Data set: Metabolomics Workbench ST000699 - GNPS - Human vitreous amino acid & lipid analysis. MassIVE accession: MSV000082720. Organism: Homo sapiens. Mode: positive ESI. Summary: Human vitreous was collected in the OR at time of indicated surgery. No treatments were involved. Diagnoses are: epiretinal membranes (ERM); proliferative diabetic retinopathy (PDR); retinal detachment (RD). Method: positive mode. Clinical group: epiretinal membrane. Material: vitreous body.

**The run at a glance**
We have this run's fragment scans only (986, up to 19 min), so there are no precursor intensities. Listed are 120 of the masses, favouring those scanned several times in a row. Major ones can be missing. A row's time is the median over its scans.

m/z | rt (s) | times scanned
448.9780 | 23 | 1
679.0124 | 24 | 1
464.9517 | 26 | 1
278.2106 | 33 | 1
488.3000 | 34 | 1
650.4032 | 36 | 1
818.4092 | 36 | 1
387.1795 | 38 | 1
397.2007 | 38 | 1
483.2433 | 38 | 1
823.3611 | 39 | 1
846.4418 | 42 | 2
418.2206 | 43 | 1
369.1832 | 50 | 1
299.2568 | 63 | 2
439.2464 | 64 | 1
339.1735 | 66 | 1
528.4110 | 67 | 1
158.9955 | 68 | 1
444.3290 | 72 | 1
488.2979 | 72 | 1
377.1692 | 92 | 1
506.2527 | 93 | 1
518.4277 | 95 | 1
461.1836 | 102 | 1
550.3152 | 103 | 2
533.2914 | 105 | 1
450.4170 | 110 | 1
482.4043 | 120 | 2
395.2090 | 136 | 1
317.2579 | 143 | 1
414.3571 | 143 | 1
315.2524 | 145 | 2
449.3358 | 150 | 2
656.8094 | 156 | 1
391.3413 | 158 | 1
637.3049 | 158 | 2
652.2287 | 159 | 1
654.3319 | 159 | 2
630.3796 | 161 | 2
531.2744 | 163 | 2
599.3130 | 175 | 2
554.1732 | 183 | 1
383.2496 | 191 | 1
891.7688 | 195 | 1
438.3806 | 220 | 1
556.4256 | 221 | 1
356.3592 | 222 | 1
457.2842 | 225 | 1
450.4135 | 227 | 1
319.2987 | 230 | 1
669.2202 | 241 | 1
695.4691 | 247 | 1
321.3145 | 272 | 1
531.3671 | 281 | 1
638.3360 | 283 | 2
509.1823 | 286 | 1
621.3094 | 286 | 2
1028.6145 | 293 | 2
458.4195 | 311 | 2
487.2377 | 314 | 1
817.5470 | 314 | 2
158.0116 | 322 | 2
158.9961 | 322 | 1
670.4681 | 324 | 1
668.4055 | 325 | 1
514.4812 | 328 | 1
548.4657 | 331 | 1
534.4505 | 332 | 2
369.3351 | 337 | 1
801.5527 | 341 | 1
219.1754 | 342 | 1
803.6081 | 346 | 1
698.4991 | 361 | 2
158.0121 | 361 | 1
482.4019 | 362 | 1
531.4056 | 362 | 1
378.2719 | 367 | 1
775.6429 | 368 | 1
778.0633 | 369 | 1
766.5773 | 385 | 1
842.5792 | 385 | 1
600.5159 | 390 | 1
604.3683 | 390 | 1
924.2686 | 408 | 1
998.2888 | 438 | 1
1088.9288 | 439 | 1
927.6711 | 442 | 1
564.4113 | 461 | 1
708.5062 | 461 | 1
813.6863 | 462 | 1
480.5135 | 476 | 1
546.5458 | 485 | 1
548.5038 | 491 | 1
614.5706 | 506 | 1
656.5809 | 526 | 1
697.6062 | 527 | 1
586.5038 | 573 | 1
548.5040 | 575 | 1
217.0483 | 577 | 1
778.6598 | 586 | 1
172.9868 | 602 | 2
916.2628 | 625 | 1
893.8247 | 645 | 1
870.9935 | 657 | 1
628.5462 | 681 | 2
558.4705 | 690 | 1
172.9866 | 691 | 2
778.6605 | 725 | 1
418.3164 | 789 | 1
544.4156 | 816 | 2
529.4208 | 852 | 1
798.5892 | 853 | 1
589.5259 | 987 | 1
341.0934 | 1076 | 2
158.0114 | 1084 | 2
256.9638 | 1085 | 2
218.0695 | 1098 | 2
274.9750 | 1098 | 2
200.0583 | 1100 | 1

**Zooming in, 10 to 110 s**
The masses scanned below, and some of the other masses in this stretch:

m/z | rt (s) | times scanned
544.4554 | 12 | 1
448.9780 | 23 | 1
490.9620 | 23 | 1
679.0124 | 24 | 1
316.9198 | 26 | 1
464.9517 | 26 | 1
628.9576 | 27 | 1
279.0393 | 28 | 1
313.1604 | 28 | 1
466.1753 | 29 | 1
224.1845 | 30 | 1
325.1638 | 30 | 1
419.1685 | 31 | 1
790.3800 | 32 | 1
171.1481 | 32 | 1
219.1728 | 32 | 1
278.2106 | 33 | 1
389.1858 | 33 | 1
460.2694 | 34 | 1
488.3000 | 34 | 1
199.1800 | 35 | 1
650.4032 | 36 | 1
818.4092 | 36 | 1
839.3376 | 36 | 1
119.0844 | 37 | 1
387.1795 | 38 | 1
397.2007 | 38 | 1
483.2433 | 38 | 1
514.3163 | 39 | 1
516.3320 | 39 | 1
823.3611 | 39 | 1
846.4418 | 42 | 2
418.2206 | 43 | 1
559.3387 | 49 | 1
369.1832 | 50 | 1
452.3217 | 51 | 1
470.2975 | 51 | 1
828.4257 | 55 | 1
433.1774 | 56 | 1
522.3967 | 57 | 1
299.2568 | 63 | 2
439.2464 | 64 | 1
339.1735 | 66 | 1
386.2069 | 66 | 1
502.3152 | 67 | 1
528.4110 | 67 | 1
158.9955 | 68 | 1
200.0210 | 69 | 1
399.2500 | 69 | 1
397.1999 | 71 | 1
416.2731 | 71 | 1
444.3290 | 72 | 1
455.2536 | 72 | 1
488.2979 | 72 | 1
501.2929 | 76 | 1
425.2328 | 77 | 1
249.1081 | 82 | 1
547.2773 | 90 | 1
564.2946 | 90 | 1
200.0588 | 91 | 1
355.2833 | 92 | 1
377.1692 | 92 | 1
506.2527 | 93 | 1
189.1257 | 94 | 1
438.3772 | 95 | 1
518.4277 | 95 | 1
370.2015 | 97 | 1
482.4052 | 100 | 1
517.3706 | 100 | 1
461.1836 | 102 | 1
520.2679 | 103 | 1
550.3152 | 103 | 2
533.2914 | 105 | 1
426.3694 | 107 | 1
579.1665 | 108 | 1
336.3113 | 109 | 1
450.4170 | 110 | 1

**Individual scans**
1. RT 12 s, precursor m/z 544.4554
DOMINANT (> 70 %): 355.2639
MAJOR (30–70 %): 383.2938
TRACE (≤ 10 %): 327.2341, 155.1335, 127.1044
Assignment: Tentative composition C31H62NO6+. This scan alone may not settle the call. Much of the strong signal is not assigned to this ion.

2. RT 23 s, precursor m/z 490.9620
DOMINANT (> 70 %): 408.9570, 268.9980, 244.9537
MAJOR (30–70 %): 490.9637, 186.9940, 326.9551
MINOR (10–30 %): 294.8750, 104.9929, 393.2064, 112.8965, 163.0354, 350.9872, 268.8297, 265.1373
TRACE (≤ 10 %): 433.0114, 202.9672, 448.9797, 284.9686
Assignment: Probably not a sample metabolite as such: salt cluster ion, C10H15O10ClNa7+.

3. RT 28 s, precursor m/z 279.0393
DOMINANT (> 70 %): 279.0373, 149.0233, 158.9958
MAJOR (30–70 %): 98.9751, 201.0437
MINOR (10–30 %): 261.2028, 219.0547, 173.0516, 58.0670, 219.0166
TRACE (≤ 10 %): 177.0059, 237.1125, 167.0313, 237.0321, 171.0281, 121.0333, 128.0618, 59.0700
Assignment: Probably not a sample metabolite as such: calcium adduct ion, CaC8H15O8+.

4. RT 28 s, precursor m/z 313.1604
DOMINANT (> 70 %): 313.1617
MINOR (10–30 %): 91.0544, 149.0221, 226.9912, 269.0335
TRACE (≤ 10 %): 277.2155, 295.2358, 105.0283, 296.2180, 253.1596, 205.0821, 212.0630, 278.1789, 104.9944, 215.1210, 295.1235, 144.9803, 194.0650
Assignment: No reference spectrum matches. Formula: undetermined. By mass alone: 91.0544 C7H7+.

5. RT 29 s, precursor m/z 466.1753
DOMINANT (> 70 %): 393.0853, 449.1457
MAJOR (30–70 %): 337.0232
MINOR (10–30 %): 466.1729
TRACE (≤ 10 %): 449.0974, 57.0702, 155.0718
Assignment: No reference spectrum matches. Ranked ion formulas (unconfirmed): C24H28F3NO3P+, score 0.21.

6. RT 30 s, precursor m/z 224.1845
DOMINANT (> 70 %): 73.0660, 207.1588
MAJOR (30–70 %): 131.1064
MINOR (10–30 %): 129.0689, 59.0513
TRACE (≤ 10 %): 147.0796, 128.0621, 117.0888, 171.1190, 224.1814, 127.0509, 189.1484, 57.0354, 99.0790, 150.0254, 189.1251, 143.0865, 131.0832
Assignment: Likely formula C10H22O4 ([M+NH4]+, ion C10H26NO4+).

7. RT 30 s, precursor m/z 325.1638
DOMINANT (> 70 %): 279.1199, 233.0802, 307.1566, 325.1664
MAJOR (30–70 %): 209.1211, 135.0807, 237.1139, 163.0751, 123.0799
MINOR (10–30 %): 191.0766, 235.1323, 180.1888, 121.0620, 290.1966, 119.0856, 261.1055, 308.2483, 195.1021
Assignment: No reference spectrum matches. Formula: undetermined. By mass alone: 119.0856 C9H11+.

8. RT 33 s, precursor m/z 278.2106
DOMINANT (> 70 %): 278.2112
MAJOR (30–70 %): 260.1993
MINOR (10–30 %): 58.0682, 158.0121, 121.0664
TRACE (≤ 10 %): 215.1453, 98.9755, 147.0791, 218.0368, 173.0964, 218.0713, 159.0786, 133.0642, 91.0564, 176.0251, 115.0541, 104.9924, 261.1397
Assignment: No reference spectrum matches. Formula: undetermined. Neutral losses: H2O to 260.1993.

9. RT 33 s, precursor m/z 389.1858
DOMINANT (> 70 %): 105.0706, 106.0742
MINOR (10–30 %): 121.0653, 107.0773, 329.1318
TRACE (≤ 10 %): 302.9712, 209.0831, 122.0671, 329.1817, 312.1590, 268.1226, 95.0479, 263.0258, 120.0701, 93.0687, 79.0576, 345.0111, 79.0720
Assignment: Tentative composition C22H27O6+. What was isolated is the M+2 isotope of that ion.

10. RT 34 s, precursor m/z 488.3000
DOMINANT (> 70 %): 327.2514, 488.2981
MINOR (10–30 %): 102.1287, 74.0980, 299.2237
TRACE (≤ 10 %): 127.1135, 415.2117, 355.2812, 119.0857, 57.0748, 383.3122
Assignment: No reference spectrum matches. Formula: undetermined. By mass alone: 119.0857 C9H11+, 102.1287 C6H16N+.

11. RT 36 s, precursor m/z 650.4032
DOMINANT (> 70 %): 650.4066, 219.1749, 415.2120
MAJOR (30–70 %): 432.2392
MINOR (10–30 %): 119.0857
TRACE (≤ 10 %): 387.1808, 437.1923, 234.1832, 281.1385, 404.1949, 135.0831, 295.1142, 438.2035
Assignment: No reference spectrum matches. Ranked ion formulas (unconfirmed): C37H57NNaO7+, score 0.10. By mass alone: 119.0857 C9H11+.

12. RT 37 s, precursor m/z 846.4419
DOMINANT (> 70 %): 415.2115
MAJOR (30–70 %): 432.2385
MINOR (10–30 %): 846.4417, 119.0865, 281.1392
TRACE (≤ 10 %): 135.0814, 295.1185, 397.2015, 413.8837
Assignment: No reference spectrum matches. Formula: undetermined. By mass alone: 135.0814 C9H11O+, 119.0865 C9H11+.

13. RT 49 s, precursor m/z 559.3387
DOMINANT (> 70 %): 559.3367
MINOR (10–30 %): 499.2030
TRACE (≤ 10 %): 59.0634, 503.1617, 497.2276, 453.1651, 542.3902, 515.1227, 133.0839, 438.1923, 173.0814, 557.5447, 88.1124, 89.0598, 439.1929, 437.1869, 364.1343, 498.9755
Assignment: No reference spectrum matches. Formula: undetermined. By mass alone: 89.0598 C4H9O2+, 88.1124 C5H14N+.

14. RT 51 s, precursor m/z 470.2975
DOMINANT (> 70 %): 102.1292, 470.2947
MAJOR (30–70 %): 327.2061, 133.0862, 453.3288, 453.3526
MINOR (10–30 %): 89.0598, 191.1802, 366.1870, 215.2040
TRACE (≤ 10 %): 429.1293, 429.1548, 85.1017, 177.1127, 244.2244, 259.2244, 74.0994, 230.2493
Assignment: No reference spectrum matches. Formula: undetermined. By mass alone: 89.0598 C4H9O2+, 85.1017 C6H13+.

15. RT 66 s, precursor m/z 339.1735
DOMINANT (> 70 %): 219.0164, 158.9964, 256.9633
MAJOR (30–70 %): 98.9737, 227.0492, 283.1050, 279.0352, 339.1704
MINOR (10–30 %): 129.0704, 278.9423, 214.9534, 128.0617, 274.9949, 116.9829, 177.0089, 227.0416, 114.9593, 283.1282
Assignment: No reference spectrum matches. Formula: undetermined. By mass alone: 129.0704 C10H9+.

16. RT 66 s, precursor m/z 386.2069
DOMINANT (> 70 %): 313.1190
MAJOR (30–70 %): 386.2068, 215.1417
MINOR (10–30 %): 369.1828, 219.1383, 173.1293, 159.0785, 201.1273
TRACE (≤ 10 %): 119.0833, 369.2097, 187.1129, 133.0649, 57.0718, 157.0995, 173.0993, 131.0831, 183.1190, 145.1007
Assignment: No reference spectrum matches. Ranked ion formulas (unconfirmed): C21H28N3O4+, score 0.86. Neutral losses: NH3 to 369.1828.

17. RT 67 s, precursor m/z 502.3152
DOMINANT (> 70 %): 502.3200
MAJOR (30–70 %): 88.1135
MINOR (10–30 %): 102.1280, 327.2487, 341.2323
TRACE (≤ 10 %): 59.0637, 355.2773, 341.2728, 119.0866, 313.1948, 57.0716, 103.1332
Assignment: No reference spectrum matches. Formula: undetermined. By mass alone: 119.0866 C9H11+, 102.1280 C6H16N+.

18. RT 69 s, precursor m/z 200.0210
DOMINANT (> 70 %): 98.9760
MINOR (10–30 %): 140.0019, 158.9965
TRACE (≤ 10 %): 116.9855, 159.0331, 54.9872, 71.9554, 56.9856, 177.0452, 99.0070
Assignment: Probably not a sample metabolite as such: calcium adduct ion, CaC6H10NO4+.

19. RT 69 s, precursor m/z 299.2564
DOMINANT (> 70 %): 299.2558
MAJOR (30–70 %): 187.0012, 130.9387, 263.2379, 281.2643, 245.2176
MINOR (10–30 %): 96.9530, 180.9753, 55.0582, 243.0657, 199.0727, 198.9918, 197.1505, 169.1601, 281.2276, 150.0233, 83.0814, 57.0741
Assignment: Ion formula C18H35O3+; adduct and structure open. This scan alone may not settle the call.

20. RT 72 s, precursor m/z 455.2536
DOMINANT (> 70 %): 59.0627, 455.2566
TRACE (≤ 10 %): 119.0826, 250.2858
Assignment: Tentative composition C26H35N2O5+. Another ion of the same compound would help confirm this.

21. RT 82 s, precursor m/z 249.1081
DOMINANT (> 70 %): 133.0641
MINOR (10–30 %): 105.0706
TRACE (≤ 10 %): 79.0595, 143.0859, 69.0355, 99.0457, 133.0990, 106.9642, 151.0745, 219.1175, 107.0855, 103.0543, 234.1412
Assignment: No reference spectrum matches. Ranked ion formulas (unconfirmed): C9H17N2O6+, score 0.24. By mass alone: 105.0706 C8H9+.

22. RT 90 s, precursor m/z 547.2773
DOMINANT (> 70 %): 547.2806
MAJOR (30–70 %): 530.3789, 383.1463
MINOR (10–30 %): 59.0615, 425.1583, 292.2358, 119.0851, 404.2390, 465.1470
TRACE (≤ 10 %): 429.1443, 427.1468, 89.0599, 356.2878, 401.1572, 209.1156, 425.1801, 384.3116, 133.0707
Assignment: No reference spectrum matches. Formula: undetermined. By mass alone: 119.0851 C9H11+, 89.0599 C4H9O2+, 59.0615 C2H7N2+.

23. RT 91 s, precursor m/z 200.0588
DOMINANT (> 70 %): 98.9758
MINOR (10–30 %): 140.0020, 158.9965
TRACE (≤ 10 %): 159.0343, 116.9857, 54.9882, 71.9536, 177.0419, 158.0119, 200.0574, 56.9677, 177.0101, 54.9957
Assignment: Probably not a sample metabolite as such: calcium adduct ion, CaC7H14NO3+.

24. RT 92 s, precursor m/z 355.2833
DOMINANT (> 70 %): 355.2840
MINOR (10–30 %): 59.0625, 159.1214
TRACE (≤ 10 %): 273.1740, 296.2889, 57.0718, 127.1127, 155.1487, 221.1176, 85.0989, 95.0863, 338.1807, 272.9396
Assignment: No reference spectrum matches. Formula: undetermined. By mass alone: 127.1127 C8H15O+, 95.0863 C7H11+.

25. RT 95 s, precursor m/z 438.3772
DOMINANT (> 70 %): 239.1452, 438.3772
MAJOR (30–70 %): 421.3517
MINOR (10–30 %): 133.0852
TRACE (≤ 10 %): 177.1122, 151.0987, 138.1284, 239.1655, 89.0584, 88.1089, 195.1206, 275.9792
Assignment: Likely formula C23H48O6 ([M+NH4]+, ion C23H52NO6+).

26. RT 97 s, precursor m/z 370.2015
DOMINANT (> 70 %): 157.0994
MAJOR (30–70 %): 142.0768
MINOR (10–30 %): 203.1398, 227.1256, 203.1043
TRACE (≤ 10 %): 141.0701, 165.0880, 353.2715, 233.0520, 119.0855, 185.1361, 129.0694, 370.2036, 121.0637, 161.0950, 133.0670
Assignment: Tentative composition C22H28NO4+. Another ion of the same compound would help confirm this. Much of the strong signal is not assigned to this ion.

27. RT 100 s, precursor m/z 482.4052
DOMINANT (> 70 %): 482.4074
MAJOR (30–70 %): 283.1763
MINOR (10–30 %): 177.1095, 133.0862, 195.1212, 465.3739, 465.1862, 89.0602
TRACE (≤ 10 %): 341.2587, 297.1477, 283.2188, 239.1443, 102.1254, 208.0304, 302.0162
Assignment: Likely formula C25H52O7 ([M+NH4]+, ion C25H56NO7+). This scan alone may not settle the call.
Ranked candidates for C25H52O7 [M+NH4]+:
  0.15 CCCCCCCCCCCCCOCCOCCOCCOCCOCCOCCO
  0.03 CCCCCCCCCCCC(C)OCCOCCOCCOCCOCCOCCO (in silico)
  0.82 not listed

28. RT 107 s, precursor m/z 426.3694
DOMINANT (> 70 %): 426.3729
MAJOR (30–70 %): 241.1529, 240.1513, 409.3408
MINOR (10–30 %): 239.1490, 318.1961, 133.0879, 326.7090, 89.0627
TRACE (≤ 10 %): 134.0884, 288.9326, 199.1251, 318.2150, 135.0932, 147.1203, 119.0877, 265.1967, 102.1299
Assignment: Tentative composition C22H50NO6+. What was isolated is the M+2 isotope of that ion.

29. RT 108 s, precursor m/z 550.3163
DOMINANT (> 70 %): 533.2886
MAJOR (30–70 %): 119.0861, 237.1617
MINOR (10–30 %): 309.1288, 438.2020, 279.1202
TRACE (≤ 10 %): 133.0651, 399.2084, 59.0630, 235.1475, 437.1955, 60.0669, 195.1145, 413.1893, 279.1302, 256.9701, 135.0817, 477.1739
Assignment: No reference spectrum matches. Ranked ion formulas (unconfirmed): C28H49NNaO6S+, score 0.09. Neutral losses: NH3 to 533.2886. By mass alone: 119.0861 C9H11+.

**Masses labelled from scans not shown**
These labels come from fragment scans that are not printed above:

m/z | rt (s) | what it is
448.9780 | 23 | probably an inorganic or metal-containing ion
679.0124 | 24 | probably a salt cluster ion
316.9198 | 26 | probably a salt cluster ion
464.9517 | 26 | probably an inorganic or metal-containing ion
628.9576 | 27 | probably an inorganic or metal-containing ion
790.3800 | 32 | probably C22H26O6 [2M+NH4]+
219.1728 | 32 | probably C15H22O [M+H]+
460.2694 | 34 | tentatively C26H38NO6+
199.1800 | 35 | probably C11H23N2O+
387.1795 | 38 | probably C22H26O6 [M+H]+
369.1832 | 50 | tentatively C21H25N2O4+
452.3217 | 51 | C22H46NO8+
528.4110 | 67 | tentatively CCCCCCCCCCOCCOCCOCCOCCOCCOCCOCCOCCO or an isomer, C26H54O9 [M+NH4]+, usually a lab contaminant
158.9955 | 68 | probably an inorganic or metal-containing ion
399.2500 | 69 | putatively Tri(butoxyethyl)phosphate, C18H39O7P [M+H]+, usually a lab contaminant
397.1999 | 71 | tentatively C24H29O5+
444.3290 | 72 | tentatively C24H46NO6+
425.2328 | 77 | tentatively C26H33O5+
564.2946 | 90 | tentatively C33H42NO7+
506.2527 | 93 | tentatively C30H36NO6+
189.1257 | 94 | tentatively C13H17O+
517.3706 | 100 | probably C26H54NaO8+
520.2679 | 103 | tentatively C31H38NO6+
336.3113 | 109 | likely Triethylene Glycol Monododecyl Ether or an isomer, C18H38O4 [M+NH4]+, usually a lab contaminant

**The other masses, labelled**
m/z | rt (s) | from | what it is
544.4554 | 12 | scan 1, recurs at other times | tentatively C31H62NO6+ (the spectrum may be mixed) (perhaps background, or a peak's tail)
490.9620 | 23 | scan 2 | probably a salt cluster ion
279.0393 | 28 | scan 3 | probably a calcium adduct ion
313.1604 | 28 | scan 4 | no label
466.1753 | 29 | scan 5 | no label
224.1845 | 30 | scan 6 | probably C10H22O4 [M+NH4]+
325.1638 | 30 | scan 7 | no label
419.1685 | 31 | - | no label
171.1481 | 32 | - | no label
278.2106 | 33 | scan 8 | no label
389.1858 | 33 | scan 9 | perhaps an isotope peak of C22H27O6+
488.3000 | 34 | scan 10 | no label
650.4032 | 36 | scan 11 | no label
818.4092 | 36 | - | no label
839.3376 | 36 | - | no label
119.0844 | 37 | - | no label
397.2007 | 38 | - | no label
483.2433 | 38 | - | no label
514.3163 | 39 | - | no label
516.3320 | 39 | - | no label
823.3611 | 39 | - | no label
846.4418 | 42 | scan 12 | no label
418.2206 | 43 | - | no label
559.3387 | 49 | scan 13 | no label
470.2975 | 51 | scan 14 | no label
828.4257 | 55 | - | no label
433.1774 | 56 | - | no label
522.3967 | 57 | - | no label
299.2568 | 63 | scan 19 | probably C18H35O3+
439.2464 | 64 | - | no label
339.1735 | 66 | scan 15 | no label
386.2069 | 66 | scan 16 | no label
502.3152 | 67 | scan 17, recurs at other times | no label (perhaps background, or a peak's tail)
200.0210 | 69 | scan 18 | probably a calcium adduct ion
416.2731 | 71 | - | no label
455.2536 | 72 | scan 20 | tentatively C26H35N2O5+
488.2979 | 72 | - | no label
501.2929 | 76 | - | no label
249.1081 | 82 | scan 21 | no label
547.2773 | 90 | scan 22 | no label
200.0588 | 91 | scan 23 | probably a calcium adduct ion
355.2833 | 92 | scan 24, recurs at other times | no label (perhaps background, or a peak's tail)
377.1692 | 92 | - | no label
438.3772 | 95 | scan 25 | probably C23H48O6 [M+NH4]+, in a PEG-type series, so probably a contaminant
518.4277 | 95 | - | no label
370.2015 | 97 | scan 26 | tentatively C22H28NO4+ (the spectrum may be mixed)
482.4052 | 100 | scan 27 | probably C25H52O7 [M+NH4]+, in a PEG-type series, so probably a contaminant
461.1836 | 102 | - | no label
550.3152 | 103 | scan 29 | no label
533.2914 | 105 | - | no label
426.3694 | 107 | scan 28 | perhaps an isotope peak of C22H50NO6+
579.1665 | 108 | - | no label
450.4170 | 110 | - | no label